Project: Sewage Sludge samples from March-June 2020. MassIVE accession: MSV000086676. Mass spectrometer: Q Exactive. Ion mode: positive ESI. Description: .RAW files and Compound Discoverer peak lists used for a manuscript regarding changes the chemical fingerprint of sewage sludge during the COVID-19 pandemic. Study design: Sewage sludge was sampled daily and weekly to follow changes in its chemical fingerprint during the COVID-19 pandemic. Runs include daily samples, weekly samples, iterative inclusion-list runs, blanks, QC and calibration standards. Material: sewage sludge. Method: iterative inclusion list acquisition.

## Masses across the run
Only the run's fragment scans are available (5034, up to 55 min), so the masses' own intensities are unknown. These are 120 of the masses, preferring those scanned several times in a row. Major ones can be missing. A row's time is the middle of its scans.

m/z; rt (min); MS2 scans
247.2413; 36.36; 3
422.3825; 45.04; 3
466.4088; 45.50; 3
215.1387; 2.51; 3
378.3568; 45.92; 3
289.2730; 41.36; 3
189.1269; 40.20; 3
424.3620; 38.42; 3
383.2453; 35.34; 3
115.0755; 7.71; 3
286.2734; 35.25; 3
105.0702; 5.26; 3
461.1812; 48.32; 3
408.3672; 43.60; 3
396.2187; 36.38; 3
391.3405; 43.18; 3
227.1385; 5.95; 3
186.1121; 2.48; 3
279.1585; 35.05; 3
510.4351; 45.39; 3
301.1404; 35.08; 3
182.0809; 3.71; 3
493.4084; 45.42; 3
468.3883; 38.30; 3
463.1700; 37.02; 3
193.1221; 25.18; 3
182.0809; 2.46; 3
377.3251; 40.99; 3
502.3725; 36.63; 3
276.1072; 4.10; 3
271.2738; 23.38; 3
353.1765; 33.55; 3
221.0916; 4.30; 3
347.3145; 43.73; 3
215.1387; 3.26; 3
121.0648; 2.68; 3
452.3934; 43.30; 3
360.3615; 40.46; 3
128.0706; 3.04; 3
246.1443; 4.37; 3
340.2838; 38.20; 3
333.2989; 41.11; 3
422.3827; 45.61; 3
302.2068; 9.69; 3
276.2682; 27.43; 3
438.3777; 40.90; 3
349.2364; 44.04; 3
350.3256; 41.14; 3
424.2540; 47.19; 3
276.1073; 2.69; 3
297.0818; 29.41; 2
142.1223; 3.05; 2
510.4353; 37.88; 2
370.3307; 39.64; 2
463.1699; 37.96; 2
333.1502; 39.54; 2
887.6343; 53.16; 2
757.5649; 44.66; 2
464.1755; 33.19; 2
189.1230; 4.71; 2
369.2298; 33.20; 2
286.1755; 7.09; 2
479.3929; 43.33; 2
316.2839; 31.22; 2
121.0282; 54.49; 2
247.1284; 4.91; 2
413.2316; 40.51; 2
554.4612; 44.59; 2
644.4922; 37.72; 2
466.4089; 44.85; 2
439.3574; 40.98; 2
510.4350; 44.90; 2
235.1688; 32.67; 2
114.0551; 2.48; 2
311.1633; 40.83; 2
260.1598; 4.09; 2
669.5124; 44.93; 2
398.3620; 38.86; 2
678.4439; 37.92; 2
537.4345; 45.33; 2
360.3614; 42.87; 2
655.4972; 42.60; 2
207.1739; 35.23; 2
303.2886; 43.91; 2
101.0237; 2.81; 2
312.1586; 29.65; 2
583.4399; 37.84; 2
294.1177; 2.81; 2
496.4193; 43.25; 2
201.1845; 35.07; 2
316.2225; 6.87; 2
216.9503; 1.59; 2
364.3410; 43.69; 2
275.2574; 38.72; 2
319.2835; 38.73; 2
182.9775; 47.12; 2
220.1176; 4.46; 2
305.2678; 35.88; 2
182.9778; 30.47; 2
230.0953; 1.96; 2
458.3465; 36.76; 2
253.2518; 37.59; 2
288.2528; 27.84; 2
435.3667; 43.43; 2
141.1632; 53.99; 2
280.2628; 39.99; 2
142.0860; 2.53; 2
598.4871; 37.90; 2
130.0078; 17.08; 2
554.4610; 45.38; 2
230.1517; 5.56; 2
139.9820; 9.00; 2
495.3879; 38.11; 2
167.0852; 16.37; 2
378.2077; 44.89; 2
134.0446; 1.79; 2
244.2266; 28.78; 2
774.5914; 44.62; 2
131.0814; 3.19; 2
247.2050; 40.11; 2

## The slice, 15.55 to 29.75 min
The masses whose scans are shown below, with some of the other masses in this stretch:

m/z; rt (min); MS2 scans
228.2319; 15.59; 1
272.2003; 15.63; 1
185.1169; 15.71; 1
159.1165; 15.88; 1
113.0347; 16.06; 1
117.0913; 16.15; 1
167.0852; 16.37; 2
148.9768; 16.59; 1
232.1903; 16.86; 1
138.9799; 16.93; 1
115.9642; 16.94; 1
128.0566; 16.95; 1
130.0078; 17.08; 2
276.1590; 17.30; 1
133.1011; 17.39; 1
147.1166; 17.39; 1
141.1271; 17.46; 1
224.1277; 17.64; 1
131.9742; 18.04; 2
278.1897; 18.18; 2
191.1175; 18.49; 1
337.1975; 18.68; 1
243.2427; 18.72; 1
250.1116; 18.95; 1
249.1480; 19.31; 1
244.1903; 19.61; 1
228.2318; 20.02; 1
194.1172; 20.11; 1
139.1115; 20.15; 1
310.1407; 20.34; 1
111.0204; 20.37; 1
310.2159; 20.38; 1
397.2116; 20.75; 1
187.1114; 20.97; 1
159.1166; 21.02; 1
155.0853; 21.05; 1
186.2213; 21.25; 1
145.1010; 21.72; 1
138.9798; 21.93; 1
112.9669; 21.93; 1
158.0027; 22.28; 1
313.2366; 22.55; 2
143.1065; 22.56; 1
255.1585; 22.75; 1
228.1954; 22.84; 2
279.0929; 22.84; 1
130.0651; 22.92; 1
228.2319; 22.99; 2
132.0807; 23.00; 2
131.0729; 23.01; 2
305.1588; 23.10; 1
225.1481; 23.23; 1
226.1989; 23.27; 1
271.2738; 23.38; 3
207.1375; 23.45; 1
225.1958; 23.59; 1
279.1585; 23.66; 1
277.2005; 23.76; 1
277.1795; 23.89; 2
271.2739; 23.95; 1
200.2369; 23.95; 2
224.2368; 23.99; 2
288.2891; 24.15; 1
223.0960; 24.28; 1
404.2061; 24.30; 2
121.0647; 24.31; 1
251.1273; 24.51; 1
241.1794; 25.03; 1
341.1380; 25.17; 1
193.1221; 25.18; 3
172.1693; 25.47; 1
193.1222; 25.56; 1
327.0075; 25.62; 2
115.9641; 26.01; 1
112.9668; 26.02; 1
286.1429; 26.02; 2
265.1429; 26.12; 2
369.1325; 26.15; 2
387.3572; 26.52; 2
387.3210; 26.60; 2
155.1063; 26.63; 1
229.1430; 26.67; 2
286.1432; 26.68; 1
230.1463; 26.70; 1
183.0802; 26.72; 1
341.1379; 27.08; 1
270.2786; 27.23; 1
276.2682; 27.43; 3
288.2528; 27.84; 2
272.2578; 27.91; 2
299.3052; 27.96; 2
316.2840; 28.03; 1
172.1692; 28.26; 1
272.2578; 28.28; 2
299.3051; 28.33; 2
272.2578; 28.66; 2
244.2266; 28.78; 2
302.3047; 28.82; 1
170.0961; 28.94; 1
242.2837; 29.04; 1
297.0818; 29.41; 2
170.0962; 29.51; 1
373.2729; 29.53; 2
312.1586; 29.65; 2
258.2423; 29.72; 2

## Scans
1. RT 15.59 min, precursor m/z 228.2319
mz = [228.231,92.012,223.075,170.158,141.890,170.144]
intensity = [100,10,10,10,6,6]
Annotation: Ion formula probably C14H30NO+.

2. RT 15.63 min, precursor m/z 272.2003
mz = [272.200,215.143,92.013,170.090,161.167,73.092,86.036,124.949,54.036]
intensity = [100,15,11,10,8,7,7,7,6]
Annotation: [M+H]+ of C18H25NO; best candidate, uncertain: Dextromethorphan, COc1ccc2c(c1)C13CCCCC1C(C2)N(C)CC3.

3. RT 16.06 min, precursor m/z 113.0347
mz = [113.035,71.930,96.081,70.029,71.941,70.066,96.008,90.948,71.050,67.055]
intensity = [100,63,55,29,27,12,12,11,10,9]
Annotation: Ion formula probably C4H5N2O2+.

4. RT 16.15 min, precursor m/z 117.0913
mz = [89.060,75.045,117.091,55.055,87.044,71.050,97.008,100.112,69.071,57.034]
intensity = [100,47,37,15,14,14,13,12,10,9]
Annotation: Likely formula C6H12O2 ([M+H]+, ion C6H13O2+). Class: Fatty Acyls.
Peaks:
  55.055 C4H7+ (loss of C2H6O2)
  57.034 C3H5O+ (loss of C3H8O)
  69.071 C5H9+ (loss of CH4O2)
  71.050 C4H7O+ (loss of C2H6O)
  75.045 C3H7O2+ (loss of C3H6)
  87.044 C4H7O2+ (loss of C2H6)
  89.060 C4H9O2+ (loss of C2H4)
  117.091 precursor
Structure candidates for C6H12O2 [M+H]+, most likely first:
  hexanoate, CCCCCC(=O)O: 57%
  4-Methylvaleric acid, CC(C)CCC(=O)O: 10%
  2-Methylvaleric Acid, CCCC(C)C(=O)O: 5%
  CCC(C)CC(=O)O: 4%
  other: 24%

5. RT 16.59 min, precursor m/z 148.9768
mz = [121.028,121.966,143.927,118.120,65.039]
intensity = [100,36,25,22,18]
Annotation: Precursor loses HCN to 121.966.

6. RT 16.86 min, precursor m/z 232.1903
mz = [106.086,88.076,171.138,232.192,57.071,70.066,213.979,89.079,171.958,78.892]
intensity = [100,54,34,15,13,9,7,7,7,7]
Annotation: [M+H]+ of C12H25NO3; best candidate, uncertain: N,N-bis(2-hydroxyethyl)octanamide, CCCCCCCC(=O)N(CCO)CCO. Class: Fatty Acyls.
Peaks:
  57.071 C4H9+ (loss of C8H17NO3)
  70.066 C4H8N+ (loss of C8H18O3)
  88.076 C4H10NO+ (loss of C8H16O2)
  106.086 C4H12NO2+ (loss of C8H14O)
  171.138 C10H19O2+ (loss of C2H7NO)
  232.192 precursor
Structure candidates for C12H25NO3 [M+H]+, most likely first:
  N,N-bis(2-hydroxyethyl)octanamide, CCCCCCCC(=O)N(CCO)CCO: 55%
  other: 45%

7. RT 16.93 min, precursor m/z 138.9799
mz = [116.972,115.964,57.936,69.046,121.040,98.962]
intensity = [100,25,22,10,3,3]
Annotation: Reads as inorganic or metal-containing ion.

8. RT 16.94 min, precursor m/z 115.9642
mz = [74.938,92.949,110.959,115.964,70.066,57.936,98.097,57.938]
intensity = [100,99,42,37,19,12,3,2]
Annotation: Reads as inorganic or metal-containing ion.

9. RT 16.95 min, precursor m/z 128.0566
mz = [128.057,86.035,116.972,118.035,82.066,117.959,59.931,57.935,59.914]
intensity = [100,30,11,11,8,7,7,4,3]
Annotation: Tentatively Ammeline, Nc1nc(N)nc(O)n1 or a related isomer (C3H5N5O, [M+H]+).

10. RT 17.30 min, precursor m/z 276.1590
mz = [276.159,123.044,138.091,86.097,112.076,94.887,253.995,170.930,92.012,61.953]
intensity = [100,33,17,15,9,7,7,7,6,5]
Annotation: Likely formula C16H21NO3 ([M+H]+, ion C16H22NO3+).
Peaks:
  86.097 C5H12N+ (loss of C11H10O3)
  112.076 C6H10NO+ (loss of C10H12O2)
  123.044 C7H7O2+ (loss of C9H15NO)
  138.091 C8H12NO+ (loss of C8H10O2)
  276.159 precursor
Structure candidates for C16H21NO3 [M+H]+, most likely first:
  O=C(C=CCCc1ccc(O)c(O)c1)N1CCCCC1 (in silico): 12%
  O=C(C=CCCc1cc(O)cc(O)c1)N1CCCCC1 (in silico): 4%
  other: 84%

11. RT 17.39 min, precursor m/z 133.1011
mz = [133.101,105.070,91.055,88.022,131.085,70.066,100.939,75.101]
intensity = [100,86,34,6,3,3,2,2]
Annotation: The ion is C10H13+.
Peaks:
  91.055 C7H7+ (loss of C3H6)
  105.070 C8H9+ (loss of C2H4)
  133.101 precursor

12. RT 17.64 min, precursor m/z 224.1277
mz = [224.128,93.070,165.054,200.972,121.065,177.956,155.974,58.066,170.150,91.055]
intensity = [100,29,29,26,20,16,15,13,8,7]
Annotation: The ion is C12H18NO3+.
Peaks:
  58.066 C3H8N+ (loss of C9H10O3)
  91.055 C7H7+ (loss of C5H11NO3)
  93.070 C7H9+ (loss of C5H9NO3)
  121.065 C8H9O+ (loss of C4H9NO2)
  165.054 C9H9O3+ (loss of C3H9N)
  224.128 precursor

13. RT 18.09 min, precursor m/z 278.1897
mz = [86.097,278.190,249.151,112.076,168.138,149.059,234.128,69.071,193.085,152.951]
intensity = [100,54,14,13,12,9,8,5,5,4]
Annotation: The ion is C20H24N+.
Peaks:
  69.071 C5H9+
  86.097 C5H12N+ (loss of C15H12)
  234.128 C17H16N+ (loss of C3H8)
  249.151 C18H19N+•
  278.190 precursor

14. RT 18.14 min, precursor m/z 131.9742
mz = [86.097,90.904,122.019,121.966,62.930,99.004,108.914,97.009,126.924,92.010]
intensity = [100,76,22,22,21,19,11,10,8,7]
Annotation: Reads as inorganic or metal-containing ion. This scan alone may not settle the call.

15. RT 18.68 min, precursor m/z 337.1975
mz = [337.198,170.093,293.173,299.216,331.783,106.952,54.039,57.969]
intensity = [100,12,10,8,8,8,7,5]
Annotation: [M+H]+ of C15H24N6O3; best candidate, uncertain: C1CN(c2nc(N3CCOCC3)nc(N3CCOCC3)n2)CCO1.

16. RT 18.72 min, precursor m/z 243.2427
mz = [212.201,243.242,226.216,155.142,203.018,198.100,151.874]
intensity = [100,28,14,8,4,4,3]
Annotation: Likely formula C14H30N2O ([M+H]+, ion C14H31N2O+).
Peaks:
  212.201 C13H26NO+ (loss of CH5N)
  226.216 C14H28NO+ (loss of NH3)
  243.242 precursor
Structure candidates for C14H30N2O [M+H]+, most likely first:
  N-[3-(methylamino)propyl]decanamide, CCCCCCCCCC(=O)NCCCNC (in silico): 18%
  other: 82%

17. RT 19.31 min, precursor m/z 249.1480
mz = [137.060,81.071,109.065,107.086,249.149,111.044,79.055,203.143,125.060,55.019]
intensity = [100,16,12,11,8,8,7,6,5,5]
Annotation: The ion is C15H21O3+.
Peaks:
  55.019 C3H3O+ (loss of C12H18O2)
  79.055 C6H7+ (loss of C9H14O3)
  81.071 C6H9+ (loss of C9H12O3)
  107.086 C8H11+ (loss of C7H10O3)
  109.065 C7H9O+ (loss of C8H12O2)
  111.044 C6H7O2+ (loss of C9H14O)
  125.060 C7H9O2+ (loss of C8H12O)
  137.060 C8H9O2+ (loss of C7H12O)
  203.143 C14H19O+ (loss of CH2O2)
  249.149 precursor

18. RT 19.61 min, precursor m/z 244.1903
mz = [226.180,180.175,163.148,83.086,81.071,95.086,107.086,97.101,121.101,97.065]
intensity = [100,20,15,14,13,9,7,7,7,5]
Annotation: Likely formula C13H25NO3 ([M+H]+, ion C13H26NO3+).
Peaks:
  81.071 C6H9+ (loss of C7H17NO3)
  83.086 C6H11+ (loss of C7H15NO3)
  95.086 C7H11+ (loss of C6H15NO3)
  97.065 C6H9O+ (loss of C7H17NO2)
  97.101 C7H13+ (loss of C6H13NO3)
  107.086 C8H11+
  121.101 C9H13+
  163.148 C12H19+
  180.175 C12H22N+ (loss of CH2O2 + H2O)
  226.180 C13H24NO2+ (loss of H2O)
Structure candidates for C13H25NO3 [M+H]+, most likely first:
  13-amino-13-oxotridecanoic acid, NC(=O)CCCCCCCCCCCC(=O)O (in silico): 21%
  other: 79%

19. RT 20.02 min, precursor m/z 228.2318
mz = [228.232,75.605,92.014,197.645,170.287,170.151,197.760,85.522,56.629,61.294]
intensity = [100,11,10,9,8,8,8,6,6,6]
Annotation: Ion formula probably C14H30NO+. This scan alone may not settle the call.

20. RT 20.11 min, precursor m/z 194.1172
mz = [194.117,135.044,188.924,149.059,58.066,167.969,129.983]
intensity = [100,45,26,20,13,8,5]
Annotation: [M]+ of C11H16NO2; best candidate, uncertain: (4-carboxyphenyl)methyl-trimethylazanium, C[N+](C)(C)Cc1ccc(C(=O)O)cc1.
Peaks:
  58.066 C3H8N+ (loss of C8H8O2)
  135.044 C8H7O2+ (loss of C3H9N)
  149.059 C9H9O2+ (loss of C2H7N)
  194.117 precursor
Structure candidates for C11H16NO2 [M]+, most likely first:
  (4-carboxyphenyl)methyl-trimethylazanium, C[N+](C)(C)Cc1ccc(C(=O)O)cc1: 64%
  (3-carboxyphenyl)methyl-trimethylazanium, C[N+](C)(C)Cc1cccc(C(=O)O)c1: 3%
  other: 33%

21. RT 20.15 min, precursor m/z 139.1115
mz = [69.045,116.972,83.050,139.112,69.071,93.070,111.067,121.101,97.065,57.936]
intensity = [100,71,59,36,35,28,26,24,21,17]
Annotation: The ion is C9H15O+.

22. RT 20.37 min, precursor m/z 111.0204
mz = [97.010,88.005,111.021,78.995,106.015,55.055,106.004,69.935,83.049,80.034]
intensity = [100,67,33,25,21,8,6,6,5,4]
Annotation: Precursor loses CH4O to 78.995.

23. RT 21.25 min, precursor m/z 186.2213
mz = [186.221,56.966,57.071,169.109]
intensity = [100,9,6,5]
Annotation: The ion is C12H28N+.

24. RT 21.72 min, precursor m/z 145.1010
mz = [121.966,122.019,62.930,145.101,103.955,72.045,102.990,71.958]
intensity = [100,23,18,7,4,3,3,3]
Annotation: The ion is C11H13+. Possibly formed in the source. Some main peaks are unassigned, so the spectrum may be mixed.

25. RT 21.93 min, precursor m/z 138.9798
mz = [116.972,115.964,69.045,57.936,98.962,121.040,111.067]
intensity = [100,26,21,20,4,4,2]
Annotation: Reads as inorganic or metal-containing ion.

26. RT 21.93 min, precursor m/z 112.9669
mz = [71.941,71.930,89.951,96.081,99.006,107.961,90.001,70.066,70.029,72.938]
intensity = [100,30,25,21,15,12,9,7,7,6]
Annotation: Reads as inorganic or metal-containing ion. This scan alone may not settle the call.

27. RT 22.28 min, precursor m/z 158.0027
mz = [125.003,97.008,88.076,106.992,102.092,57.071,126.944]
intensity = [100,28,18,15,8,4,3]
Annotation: Unassigned.

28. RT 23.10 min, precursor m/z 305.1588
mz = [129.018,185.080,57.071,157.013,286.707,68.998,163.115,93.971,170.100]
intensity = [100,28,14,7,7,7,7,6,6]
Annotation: Tentatively 5-butoxy-3-butoxycarbonyl-3-hydroxy-5-oxopentanoic acid, CCCCOC(=O)CC(O)(CC(=O)O)C(=O)OCCCC or a related isomer (C14H24O7, [M+H]+).
Peaks:
  57.071 C4H9+
  68.998 C3HO2+
  129.018 C5H5O4+ (loss of C9H20O3)
  157.013 C6H5O5+
  185.080 C9H13O4+ (loss of C5H12O3)
Structure candidates for C14H24O7 [M+H]+, most likely first:
  5-butoxy-3-butoxycarbonyl-3-hydroxy-5-oxopentanoic acid, CCCCOC(=O)CC(O)(CC(=O)O)C(=O)OCCCC: 36%
  1,3-Dibutyl citrate, CCCCOC(=O)CC(O)(CC(=O)OCCCC)C(=O)O: 22%
  CCCCOC(=O)CC(O)(CC(=O)OCC)C(=O)OCC: 3%
  other: 39%

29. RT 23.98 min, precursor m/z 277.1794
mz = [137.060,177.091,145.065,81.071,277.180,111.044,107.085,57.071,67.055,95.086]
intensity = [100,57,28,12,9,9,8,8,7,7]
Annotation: Tentatively shogaol, CCCCCC=CC(=O)CCc1ccc(O)c(OC)c1 or a related isomer (C17H24O3, [M+H]+). Class: Phenols.
Peaks:
  57.071 C4H9+
  67.055 C5H7+
  81.071 C6H9+ (loss of C11H16O3)
  95.086 C7H11+ (loss of C10H14O3)
  107.085 C8H11+ (loss of C9H14O3)
  111.044 C6H7O2+ (loss of C11H18O)
  137.060 C8H9O2+ (loss of C9H16O)
  145.065 C10H9O+ (loss of C7H16O2)
  177.091 C11H13O2+ (loss of C6H12O)
  277.180 precursor

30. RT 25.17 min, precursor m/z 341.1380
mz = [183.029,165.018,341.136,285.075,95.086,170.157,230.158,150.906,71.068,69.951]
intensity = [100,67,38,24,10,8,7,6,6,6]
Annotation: Likely 6-Prenylnaringenin, CC(C)=CCc1c(O)cc2c(c1O)C(=O)CC(c1ccc(O)cc1)O2 or a close isomer (C20H20O5, [M+H]+).
Peaks:
  95.086 C7H11+
  165.018 C8H5O4+ (loss of C12H16O)
  183.029 C8H7O5+ (loss of C12H14)
  341.136 precursor

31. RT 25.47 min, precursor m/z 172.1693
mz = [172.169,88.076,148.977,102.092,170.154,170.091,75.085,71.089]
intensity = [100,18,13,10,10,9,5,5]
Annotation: Likely formula C10H21NO ([M+H]+, ion C10H22NO+).

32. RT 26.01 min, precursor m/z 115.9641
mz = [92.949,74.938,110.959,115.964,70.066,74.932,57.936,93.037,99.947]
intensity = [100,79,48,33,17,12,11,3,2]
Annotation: Reads as inorganic or metal-containing ion.

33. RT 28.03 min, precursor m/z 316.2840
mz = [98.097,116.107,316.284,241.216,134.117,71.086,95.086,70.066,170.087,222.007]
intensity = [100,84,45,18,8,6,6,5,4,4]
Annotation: Likely formula C18H37NO3 ([M+H]+, ion C18H38NO3+).
Peaks:
  70.066 C4H8N+
  71.086 C5H11+
  95.086 C7H11+
  98.097 C6H12N+
  116.107 C6H14NO+
  134.117 C6H16NO2+ (loss of C12H22O)
  241.216 C15H29O2+ (loss of C3H9NO)
  316.284 precursor
Structure candidates for C18H37NO3 [M+H]+, most likely first:
  N,N-bis(2-hydroxypropyl)dodecanamide, CCCCCCCCCCCC(=O)N(CC(C)O)CC(C)O: 24%
  other: 76%

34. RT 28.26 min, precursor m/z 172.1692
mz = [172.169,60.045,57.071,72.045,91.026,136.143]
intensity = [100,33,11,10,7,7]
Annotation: Likely formula C10H21NO ([M+H]+, ion C10H22NO+).
Peaks:
  57.071 C4H9+ (loss of C6H13NO)
  60.045 C2H6NO+ (loss of C8H16)
  72.045 C3H6NO+ (loss of C7H16)
  172.169 precursor
Structure candidates for C10H21NO [M+H]+, most likely first:
  WS-23, CNC(=O)C(C)(C(C)C)C(C)C: 31%
  2-heptan-3-yl-1,3-oxazolidine, CCCCC(CC)C1NCCO1: 3%
  N-butan-2-yl-N-tert-butylacetamide, CCC(C)N(C(C)=O)C(C)(C)C: 3%
  other: 63%

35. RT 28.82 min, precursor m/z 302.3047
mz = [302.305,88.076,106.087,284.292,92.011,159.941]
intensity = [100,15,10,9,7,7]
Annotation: The ion is C18H40NO2+.
Peaks:
  88.076 C4H10NO+
  106.087 C4H12NO2+ (loss of C14H28)
  302.305 precursor

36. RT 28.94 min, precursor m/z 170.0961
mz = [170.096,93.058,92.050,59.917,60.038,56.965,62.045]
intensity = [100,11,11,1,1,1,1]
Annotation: The ion is C12H12N+.
Peaks:
  92.050 C6H6N+ (loss of C6H6)
  93.058 C6H7N+•
  170.096 precursor

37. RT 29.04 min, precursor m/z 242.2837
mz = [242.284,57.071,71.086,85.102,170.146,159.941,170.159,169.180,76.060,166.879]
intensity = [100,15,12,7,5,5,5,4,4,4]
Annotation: The ion is C16H36N+. Class: Organonitrogen compounds.
Peaks:
  57.071 C4H9+ (loss of C12H27N)
  71.086 C5H11+ (loss of C11H25N)
  85.102 C6H13+ (loss of C10H23N)
  242.284 precursor

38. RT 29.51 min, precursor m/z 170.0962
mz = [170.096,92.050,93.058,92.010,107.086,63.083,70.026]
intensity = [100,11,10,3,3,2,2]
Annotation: The ion is C12H12N+.
Peaks:
  92.050 C6H6N+ (loss of C6H6)
  93.058 C6H7N+•
  170.096 precursor

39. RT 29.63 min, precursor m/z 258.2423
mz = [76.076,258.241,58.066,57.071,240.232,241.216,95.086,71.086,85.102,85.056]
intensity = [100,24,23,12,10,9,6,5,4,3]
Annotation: Likely formula C15H31NO2 ([M+H]+, ion C15H32NO2+).
Peaks:
  57.071 C4H9+
  58.066 C3H8N+
  71.086 C5H11+ (loss of C10H21NO2)
  76.076 C3H10NO+ (loss of C12H22O)
  95.086 C7H11+
  258.241 precursor

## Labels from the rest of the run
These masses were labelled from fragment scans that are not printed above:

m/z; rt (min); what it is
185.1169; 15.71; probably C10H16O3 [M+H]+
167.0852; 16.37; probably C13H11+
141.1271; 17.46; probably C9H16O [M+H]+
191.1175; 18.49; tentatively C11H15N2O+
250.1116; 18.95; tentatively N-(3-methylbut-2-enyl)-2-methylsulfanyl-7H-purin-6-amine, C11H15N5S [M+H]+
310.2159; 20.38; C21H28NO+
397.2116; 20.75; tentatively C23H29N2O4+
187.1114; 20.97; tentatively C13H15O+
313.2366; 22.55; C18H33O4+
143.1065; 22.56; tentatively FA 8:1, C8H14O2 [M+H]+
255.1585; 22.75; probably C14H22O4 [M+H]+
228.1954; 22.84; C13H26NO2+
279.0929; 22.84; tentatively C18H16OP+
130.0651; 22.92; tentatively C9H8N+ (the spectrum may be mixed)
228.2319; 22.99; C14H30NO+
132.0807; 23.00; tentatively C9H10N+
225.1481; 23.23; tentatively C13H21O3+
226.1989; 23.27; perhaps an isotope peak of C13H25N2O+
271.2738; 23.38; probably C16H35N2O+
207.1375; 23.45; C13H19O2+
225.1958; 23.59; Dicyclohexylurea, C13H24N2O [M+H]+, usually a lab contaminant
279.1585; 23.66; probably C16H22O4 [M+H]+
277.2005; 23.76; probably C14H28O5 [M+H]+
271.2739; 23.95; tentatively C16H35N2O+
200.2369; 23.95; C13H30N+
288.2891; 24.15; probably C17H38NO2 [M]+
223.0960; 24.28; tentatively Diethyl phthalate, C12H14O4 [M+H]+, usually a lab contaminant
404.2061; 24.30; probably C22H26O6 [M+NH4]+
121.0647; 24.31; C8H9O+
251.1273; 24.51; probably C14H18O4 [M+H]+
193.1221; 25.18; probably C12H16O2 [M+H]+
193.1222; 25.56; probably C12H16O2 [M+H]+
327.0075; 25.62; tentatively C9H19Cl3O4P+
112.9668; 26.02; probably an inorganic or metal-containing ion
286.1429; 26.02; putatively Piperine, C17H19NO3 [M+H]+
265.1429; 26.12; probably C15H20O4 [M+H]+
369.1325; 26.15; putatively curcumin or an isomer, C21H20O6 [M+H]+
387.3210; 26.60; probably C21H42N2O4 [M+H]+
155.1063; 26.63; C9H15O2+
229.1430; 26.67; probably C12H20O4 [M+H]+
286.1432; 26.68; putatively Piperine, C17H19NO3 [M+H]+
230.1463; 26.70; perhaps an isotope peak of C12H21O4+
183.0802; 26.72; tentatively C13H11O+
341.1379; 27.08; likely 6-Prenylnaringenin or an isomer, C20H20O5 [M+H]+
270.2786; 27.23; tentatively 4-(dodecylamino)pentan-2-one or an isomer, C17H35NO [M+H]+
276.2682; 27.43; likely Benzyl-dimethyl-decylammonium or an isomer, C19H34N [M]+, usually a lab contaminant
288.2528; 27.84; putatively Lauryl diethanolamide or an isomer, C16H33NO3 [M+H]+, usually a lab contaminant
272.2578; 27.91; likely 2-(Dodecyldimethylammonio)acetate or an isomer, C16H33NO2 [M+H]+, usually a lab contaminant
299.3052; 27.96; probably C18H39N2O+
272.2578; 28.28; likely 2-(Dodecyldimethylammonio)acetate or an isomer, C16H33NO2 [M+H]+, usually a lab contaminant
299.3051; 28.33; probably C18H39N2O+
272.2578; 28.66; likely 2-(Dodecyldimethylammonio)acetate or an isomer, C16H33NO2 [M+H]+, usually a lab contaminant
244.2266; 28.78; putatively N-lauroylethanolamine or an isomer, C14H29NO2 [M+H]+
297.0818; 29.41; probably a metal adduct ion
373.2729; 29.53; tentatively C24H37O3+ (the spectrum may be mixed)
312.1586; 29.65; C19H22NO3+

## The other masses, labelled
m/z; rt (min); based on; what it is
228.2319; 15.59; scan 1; tentatively C14H30NO+
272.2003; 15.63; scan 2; tentatively Dextromethorphan, C18H25NO [M+H]+
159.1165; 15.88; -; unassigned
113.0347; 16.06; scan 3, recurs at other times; tentatively C4H5N2O2+ (perhaps background, or a peak's tail)
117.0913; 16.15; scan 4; probably C6H12O2 [M+H]+
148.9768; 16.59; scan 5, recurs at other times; unassigned (perhaps background, or a peak's tail)
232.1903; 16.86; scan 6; tentatively N,N-bis(2-hydroxyethyl)octanamide, C12H25NO3 [M+H]+, usually a lab contaminant
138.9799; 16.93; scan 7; probably an inorganic or metal-containing ion
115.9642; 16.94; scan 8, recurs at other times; probably an inorganic or metal-containing ion (perhaps background, or a peak's tail)
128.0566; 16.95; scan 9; tentatively Ammeline or an isomer, C3H5N5O [M+H]+
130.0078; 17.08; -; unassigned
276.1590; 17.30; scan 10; probably C16H21NO3 [M+H]+
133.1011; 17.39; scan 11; C10H13+
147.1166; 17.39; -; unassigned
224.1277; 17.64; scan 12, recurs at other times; C12H18NO3+ (perhaps background, or a peak's tail)
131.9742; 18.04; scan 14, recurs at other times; probably an inorganic or metal-containing ion (perhaps background, or a peak's tail)
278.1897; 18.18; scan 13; C20H24N+
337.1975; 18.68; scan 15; tentatively C1CN(c2nc(N3CCOCC3)nc(N3CCOCC3)n2)CCO1, C15H24N6O3 [M+H]+, usually a lab contaminant
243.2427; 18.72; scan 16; probably C14H30N2O [M+H]+
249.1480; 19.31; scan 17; C15H21O3+
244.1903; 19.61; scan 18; probably C13H25NO3 [M+H]+
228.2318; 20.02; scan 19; tentatively C14H30NO+
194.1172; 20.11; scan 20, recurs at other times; tentatively (4-carboxyphenyl)methyl-trimethylazanium, C11H16NO2 [M]+, usually a lab contaminant (perhaps background, or a peak's tail)
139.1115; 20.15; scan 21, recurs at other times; probably C9H15O+ (perhaps background, or a peak's tail)
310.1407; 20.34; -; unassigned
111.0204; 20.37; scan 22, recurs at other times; unassigned (perhaps background, or a peak's tail)
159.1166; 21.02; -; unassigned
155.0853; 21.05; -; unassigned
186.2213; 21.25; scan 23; probably C12H28N+
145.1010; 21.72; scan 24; probably C11H13+ (the spectrum may be mixed)
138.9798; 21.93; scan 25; probably an inorganic or metal-containing ion
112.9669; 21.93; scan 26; probably an inorganic or metal-containing ion
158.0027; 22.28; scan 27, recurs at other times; unassigned (perhaps background, or a peak's tail)
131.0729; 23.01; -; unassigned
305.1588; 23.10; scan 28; tentatively 5-butoxy-3-butoxycarbonyl-3-hydroxy-5-oxopentanoic acid or an isomer, C14H24O7 [M+H]+
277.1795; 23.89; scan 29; tentatively shogaol or an isomer, C17H24O3 [M+H]+
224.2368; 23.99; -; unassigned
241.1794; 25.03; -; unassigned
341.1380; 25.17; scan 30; likely 6-Prenylnaringenin or an isomer, C20H20O5 [M+H]+
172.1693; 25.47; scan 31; probably C10H21NO [M+H]+
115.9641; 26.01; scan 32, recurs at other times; probably an inorganic or metal-containing ion (perhaps background, or a peak's tail)
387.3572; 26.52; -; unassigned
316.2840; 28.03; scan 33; probably C18H37NO3 [M+H]+
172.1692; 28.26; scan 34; probably C10H21NO [M+H]+
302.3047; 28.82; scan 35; C18H40NO2+
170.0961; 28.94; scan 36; C12H12N+
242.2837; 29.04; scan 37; C16H36N+
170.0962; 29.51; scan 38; C12H12N+
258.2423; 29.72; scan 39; probably C15H31NO2 [M+H]+